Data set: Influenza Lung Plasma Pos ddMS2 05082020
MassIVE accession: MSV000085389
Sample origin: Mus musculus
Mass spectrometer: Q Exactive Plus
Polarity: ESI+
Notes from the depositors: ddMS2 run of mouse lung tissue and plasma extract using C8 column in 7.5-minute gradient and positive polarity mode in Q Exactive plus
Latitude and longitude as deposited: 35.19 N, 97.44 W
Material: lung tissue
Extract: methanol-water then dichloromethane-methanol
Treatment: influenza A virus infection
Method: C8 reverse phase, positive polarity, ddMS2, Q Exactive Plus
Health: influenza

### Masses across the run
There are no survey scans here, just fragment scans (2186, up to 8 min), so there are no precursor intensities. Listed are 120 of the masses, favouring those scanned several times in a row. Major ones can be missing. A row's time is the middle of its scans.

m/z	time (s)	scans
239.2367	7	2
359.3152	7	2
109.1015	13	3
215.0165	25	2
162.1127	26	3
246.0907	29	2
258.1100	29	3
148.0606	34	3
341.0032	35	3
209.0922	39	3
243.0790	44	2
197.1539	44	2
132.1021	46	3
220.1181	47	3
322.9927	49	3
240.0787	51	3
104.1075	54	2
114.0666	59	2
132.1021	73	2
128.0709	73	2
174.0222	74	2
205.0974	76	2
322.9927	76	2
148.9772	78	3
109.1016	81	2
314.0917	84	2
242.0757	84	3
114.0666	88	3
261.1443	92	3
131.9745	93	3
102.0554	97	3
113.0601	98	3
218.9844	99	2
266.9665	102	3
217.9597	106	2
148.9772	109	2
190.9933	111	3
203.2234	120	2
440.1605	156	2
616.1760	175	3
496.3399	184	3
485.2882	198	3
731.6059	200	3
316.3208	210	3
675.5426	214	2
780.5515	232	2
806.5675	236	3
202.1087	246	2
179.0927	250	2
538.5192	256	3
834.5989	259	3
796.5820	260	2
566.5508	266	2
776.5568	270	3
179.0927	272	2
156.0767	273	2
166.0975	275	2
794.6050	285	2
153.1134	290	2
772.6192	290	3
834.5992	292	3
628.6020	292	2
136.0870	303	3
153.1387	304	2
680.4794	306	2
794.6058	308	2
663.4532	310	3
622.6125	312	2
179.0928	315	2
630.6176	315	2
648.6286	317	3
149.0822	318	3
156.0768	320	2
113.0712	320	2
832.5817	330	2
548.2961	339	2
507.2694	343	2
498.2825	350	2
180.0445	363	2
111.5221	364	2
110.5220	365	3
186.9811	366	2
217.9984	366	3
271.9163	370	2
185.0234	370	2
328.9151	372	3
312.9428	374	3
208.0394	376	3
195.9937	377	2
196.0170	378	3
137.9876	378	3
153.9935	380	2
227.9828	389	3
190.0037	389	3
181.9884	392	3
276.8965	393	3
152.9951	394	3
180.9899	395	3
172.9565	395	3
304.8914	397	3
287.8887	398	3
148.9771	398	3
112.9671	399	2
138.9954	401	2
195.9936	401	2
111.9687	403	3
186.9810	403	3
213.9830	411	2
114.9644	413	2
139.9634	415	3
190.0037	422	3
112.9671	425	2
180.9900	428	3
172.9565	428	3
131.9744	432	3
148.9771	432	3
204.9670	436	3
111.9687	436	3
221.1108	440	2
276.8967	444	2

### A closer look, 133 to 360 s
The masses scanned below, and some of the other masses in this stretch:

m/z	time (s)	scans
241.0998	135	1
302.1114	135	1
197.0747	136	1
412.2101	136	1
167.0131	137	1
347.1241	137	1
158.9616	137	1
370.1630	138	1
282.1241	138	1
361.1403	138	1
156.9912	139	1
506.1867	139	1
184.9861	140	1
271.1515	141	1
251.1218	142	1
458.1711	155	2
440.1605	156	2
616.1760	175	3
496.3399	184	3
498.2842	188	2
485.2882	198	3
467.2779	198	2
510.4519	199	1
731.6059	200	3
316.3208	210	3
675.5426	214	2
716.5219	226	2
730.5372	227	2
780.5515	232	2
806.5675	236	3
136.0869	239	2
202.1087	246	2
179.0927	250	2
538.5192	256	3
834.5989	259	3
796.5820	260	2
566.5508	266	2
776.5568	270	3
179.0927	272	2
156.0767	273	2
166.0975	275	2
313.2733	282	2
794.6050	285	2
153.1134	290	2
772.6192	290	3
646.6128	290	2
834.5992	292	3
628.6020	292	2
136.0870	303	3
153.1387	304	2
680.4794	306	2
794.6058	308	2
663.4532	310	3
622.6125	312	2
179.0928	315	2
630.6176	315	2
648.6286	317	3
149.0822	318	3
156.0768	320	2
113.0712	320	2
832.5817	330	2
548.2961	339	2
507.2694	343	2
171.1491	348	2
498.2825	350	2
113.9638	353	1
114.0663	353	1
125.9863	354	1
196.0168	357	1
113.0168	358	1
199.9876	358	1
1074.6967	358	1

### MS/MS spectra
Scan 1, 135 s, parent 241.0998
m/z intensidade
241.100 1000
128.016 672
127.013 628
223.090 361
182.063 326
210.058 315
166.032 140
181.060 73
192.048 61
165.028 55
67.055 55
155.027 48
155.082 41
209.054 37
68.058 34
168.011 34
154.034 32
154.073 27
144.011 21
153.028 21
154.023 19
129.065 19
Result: Probably not a sample metabolite as such: iron adduct ion, FeC10H21N2O+. Confidence 0.90.

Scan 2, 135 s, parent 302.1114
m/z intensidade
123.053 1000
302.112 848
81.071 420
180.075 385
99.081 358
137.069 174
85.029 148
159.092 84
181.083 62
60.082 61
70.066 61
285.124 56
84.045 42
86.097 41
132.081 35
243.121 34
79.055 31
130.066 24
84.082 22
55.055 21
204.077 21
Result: Tentative composition C13H17N3NaO4+. The call may need more than this one scan. Confidence 0.61.
Chance of each structure for C13H17N3O4 [M+Na]+:
Phe-Asn, NC(=O)CC(NC(=O)C(N)Cc1ccccc1)C(=O)O 30%
something else 70%
Annotated peaks:
302.112 = precursor
180.075 = C6H11N3NaO2+ (C7H6O2 lost)
159.092 = C10H11N2+ (C3H6NNaO4 lost)
137.069 = C5H10N2NaO+ (C8H7NO3 lost)
123.053 = C4H8N2NaO+ (C9H9NO3 lost)
99.081 = C6H11O+
86.097 = C5H12N+
85.029 = C4H5O2+
84.045 = C4H6NO+
81.071 = C6H9+
70.066 = C4H8N+
60.082 = C3H10N+

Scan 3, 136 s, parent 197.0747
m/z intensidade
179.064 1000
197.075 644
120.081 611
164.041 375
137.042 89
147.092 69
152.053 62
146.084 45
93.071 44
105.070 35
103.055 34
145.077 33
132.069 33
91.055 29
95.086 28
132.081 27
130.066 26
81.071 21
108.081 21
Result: Tentative formulas, best first: C9H13N2OS+ 0.79. The first would be C9H12N2OS as [M+H]+. Under C9H13N2OS+: peaks explained: 179.064 C9H11N2S+, 152.053 C8H10NS+, 147.092 C9H11N2+, 137.042 C8H9S+, 120.081 C8H10N+, 93.071 C7H9+. Mass differences fit H2O to 179.064.

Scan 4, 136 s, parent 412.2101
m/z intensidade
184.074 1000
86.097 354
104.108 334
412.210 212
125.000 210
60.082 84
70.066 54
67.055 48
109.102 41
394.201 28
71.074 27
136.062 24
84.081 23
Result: A weak lead: LPC 9:1;O, C17H34NO8P, [M+H]+. Confidence 0.76.
Annotated peaks:
412.210 = precursor
184.074 = C5H15NO4P+
125.000 = C2H6O4P+
109.102 = C8H13+
104.108 = C5H14NO+
86.097 = C5H12N+
70.066 = C4H8N+
67.055 = C5H7+
60.082 = C3H10N+

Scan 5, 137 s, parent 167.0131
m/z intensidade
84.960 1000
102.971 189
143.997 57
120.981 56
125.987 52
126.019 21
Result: Likely inorganic or metal-containing ion. Confidence 0.80.

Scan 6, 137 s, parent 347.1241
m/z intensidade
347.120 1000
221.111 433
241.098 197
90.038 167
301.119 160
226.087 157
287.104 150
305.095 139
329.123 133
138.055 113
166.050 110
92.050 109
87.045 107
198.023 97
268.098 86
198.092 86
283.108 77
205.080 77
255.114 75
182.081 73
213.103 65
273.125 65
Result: Mass differences fit C2H4O2 to 287.104, C2H2O3 to 273.125. Small ions: 138.055 C7H8NO2+, 92.050 C6H6N+, 87.045 C4H7O2+.

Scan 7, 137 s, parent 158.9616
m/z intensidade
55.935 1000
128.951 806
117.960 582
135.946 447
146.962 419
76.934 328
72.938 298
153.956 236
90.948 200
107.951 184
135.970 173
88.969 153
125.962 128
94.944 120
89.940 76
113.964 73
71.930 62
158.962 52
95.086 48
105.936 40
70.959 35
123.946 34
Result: Likely salt cluster ion. Confidence 0.80.

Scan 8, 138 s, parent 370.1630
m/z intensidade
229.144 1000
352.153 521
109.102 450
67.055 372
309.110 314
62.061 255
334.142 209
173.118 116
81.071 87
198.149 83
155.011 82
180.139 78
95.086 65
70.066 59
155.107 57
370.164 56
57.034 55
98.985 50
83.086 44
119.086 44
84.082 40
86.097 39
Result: A weak lead: LPE 9:1;O, C14H28NO8P, [M+H]+. Confidence 0.94.
Annotated peaks:
370.164 = precursor
352.153 = C14H27NO7P+ (H2O lost)
229.144 = C12H21O4+ (C2H8NO4P lost)
198.149 = C11H20NO2+ (C3H9O6P lost)
180.139 = C11H18NO+
173.118 = C9H17O3+ (C5H12NO5P lost)
155.107 = C9H15O2+
155.011 = C3H8O5P+
119.086 = C9H11+
109.102 = C8H13+
98.985 = H4O4P+
95.086 = C7H11+
83.086 = C6H11+
81.071 = C6H9+
70.066 = C4H8N+
67.055 = C5H7+
62.061 = C2H8NO+
57.034 = C3H5O+

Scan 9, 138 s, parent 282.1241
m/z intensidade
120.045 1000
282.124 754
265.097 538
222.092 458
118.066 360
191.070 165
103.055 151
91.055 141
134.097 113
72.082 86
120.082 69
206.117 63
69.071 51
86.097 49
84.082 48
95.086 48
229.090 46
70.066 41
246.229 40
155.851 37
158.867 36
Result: Small ions: 134.097 C9H12N+, 120.082 C8H10N+, 118.066 C8H8N+, 103.055 C8H7+, 91.055 C7H7+, 72.082 C4H10N+, 69.071 C5H9+.

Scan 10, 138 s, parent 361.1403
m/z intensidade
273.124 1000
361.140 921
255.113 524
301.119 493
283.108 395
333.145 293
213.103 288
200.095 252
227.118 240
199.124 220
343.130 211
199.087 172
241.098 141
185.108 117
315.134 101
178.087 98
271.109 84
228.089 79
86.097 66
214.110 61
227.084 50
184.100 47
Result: Likely formula C18H20N2O6 ([M+H]+, ion C18H21N2O6+).

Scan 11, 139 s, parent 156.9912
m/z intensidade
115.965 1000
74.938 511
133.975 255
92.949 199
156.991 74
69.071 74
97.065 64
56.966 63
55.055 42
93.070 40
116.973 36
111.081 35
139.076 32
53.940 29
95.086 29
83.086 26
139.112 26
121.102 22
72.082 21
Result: Likely inorganic or metal-containing ion. Confidence 0.80.

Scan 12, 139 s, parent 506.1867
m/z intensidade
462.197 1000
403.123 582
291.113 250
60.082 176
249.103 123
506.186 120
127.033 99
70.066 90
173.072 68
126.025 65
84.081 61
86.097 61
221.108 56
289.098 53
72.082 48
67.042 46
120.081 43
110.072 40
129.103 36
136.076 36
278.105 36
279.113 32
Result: Small ions: 86.097 C5H12N+, 84.081 C5H10N+, 70.066 C4H8N+, 60.082 C3H10N+.

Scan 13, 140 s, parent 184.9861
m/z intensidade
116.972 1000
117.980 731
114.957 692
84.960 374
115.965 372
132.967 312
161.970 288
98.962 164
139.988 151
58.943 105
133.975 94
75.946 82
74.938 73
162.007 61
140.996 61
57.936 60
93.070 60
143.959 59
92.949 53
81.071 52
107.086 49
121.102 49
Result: Likely inorganic or metal-containing ion. Confidence 0.80.

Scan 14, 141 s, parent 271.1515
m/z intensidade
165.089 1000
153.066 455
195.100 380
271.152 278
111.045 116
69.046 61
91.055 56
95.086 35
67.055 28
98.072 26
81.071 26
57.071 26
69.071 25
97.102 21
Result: Tentative composition C10H19N6O3+. The call may need more than this one scan. Confidence 0.55.
Annotated peaks:
271.152 = precursor
195.100 = C7H11N6O+ (C3H8O2 lost)
165.089 = C6H9N6+ (C4H10O3 lost)
153.066 = C7H9N2O2+ (C3H10N4O lost)
111.045 = C6H7O2+ (C4H12N6O lost)
69.046 = C3H5N2+

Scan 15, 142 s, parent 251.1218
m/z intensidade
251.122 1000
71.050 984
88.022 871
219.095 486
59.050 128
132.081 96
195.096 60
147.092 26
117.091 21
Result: Tentative formulas, best first: C13H19N2OS+ 0.62. The first would be C13H18N2OS as [M+H]+. Under C13H19N2OS+: peaks explained: 219.095 C12H15N2S+, 195.096 C10H15N2S+, 132.081 C9H10N+, 88.022 C3H6NS+, 71.050 C4H7O+, 59.050 C3H7O+.

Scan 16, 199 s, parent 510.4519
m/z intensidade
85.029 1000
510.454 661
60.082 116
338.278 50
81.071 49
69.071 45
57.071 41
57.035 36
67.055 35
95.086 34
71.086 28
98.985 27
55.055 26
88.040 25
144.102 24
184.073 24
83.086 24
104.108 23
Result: acylcarnitine; CAR 24:1; C31H59NO4; [M+H]+.
Annotated peaks:
510.454 = precursor
85.029 = C4H5O2+
81.071 = C6H9+
69.071 = C5H9+
60.082 = C3H10N+
57.071 = C4H9+

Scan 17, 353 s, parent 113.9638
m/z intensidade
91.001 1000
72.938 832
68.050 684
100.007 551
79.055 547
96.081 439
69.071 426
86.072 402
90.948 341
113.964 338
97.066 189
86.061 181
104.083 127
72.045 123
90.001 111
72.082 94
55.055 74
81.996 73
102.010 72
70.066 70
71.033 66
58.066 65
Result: Probably not a sample metabolite as such: iron adduct ion, FeC2H4NO+. Confidence 0.97.

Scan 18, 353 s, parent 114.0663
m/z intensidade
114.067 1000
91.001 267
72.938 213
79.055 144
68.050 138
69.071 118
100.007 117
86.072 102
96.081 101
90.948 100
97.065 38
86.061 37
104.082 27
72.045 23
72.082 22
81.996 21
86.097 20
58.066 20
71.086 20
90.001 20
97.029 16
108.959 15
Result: Composition C4H8N3O+; not identified further. A better scan would help confirm this.

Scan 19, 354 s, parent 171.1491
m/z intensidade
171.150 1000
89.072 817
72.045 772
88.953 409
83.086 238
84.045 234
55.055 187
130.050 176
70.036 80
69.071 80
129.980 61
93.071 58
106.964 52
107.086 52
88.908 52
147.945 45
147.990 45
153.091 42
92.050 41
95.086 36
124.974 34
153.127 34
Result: Tentatively 3-Cyclohexyl-1,1-dimethylurea, CN(C)C(=O)NC1CCCCC1 (C9H18N2O, [M+H]+). Confidence 0.54.
Chance of each structure for C9H18N2O [M+H]+:
3-Cyclohexyl-1,1-dimethylurea, CN(C)C(=O)NC1CCCCC1 54%
something else 46%
Annotated peaks:
171.150 = precursor
107.086 = C8H11+
95.086 = C7H11+ (C2H8N2O lost)
93.071 = C7H9+
92.050 = C6H6N+
89.072 = C3H9N2O+ (C6H10 lost)
84.045 = C4H6NO+ (C5H13N lost)
83.086 = C6H11+ (C3H8N2O lost)
72.045 = C3H6NO+ (C6H13N lost)
69.071 = C5H9+ (C4H10N2O lost)
55.055 = C4H7+ (C5H12N2O lost)

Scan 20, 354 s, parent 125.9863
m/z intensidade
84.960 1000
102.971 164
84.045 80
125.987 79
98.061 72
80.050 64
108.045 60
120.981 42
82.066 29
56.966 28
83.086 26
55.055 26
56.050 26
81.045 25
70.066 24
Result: Probably not a sample metabolite as such: calcium adduct ion, CaC3H4NO2+. Confidence 0.65.

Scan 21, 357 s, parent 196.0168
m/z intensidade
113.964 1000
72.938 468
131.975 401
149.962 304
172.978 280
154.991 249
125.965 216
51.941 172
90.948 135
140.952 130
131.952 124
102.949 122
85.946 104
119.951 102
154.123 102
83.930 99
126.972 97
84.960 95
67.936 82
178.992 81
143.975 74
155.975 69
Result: Likely inorganic or metal-containing ion. Confidence 0.80.

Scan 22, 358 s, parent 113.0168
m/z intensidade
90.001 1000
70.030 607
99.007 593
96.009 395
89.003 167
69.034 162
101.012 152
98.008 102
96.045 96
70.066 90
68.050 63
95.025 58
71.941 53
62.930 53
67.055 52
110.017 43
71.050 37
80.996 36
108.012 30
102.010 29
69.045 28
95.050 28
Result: No annotation.

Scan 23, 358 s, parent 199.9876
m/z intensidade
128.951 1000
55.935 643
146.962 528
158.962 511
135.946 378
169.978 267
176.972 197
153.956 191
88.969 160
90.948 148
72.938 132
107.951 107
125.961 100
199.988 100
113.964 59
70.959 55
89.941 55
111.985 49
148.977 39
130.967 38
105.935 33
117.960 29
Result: Likely inorganic or metal-containing ion. Confidence 0.80.

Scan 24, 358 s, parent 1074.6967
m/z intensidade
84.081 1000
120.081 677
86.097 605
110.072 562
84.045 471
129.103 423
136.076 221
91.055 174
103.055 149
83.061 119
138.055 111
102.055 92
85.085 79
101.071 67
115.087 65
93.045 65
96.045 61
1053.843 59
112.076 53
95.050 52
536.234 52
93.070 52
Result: Small ions: 136.076 C8H10NO+, 129.103 C6H13N2O+, 120.081 C8H10N+, 115.087 C5H11N2O+, 112.076 C6H10NO+, 110.072 C5H8N3+, 103.055 C8H7+, 102.055 C4H8NO2+, 101.071 C4H9N2O+, 96.045 C5H6NO+, 95.050 C6H7O+, 93.070 C7H9+, 93.045 C5H5N2+, 91.055 C7H7+, 86.097 C5H12N+, 84.081 C5H10N+, 84.045 C4H6NO+, 83.061 C4H7N2+. Often a marker: 136.076 (tyrosine immonium), 120.081 (phenylalanine immonium), 110.072 (histidine immonium); isomers are possible.

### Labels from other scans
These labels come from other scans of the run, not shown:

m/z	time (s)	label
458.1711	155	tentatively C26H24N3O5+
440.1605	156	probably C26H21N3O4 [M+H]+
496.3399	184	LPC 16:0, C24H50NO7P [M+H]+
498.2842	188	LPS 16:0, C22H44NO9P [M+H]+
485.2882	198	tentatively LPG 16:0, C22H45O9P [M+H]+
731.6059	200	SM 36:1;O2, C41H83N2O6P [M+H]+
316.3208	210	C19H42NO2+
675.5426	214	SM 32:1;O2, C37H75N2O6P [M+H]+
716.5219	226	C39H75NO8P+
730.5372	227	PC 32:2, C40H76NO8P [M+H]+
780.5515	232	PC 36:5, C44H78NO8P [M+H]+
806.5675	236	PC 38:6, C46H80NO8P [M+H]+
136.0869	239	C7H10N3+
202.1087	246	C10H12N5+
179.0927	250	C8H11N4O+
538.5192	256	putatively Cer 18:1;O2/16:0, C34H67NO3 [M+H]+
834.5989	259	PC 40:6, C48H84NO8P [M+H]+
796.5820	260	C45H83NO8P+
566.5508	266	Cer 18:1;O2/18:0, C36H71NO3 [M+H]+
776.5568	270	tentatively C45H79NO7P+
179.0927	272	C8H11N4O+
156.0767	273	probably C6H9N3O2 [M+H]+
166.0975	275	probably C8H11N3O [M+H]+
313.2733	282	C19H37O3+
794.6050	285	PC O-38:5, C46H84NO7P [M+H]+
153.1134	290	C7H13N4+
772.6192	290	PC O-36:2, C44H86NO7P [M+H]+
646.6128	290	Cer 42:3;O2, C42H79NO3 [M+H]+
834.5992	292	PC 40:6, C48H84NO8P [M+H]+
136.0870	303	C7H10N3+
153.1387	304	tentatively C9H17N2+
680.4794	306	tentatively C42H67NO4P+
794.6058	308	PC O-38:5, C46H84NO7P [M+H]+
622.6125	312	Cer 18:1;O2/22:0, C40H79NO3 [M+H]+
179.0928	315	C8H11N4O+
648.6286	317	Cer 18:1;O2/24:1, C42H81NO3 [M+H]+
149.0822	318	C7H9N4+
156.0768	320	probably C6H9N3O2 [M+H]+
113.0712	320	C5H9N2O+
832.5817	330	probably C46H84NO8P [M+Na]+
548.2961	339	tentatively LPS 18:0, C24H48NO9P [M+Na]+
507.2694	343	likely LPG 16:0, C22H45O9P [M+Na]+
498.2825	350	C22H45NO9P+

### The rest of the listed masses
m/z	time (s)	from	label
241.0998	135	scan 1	probably an iron adduct ion
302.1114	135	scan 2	tentatively C13H17N3NaO4+
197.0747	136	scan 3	unlabelled
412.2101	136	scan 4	tentatively LPC 9:1;O, C17H34NO8P [M+H]+
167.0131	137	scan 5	probably an inorganic or metal-containing ion
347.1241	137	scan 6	unlabelled
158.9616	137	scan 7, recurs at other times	probably a salt cluster ion (perhaps background, or a peak's tail)
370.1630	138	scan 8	tentatively LPE 9:1;O, C14H28NO8P [M+H]+
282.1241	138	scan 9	unlabelled
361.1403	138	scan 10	probably C18H20N2O6 [M+H]+
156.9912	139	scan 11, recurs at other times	probably an inorganic or metal-containing ion (perhaps background, or a peak's tail)
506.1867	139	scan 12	unlabelled
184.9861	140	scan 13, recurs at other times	probably an inorganic or metal-containing ion (perhaps background, or a peak's tail)
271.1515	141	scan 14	tentatively C10H19N6O3+
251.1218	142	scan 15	unlabelled
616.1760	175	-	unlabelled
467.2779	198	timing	probably [M+H-H2O]+ of the molecule that gives 485.2882 (tentatively LPG 16:0)
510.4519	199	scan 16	CAR 24:1, C31H59NO4 [M+H]+
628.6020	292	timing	probably [M+H-H2O]+ of the molecule that gives 646.6128 (Cer 42:3;O2)
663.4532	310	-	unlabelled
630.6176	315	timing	probably [M+H-H2O]+ of the molecule that gives 648.6286 (Cer 18:1;O2/24:1)
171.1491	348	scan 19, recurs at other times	tentatively 3-Cyclohexyl-1,1-dimethylurea, C9H18N2O [M+H]+ (perhaps background, or a peak's tail)
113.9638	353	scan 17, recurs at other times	probably an iron adduct ion (perhaps background, or a peak's tail)
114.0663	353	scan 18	probably C4H8N3O+
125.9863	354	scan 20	probably a calcium adduct ion
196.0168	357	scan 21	probably an inorganic or metal-containing ion
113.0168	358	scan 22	unlabelled
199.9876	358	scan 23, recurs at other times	probably an inorganic or metal-containing ion (perhaps background, or a peak's tail)
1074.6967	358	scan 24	unlabelled

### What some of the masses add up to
- At 198 s, 2 masses probably come from one molecule, tentatively LPG 16:0 (C22H45O9P): 485.2882 [M+H]+ and 467.2779 [M+H-H2O]+.
- At 290 s, 2 masses probably come from one molecule, Cer 42:3;O2 (C42H79NO3): 646.6128 [M+H]+ and 628.6020 [M+H-H2O]+.
- At 317 s, 2 masses probably come from one molecule, Cer 18:1;O2/24:1 (C42H81NO3): 648.6286 [M+H]+ and 630.6176 [M+H-H2O]+.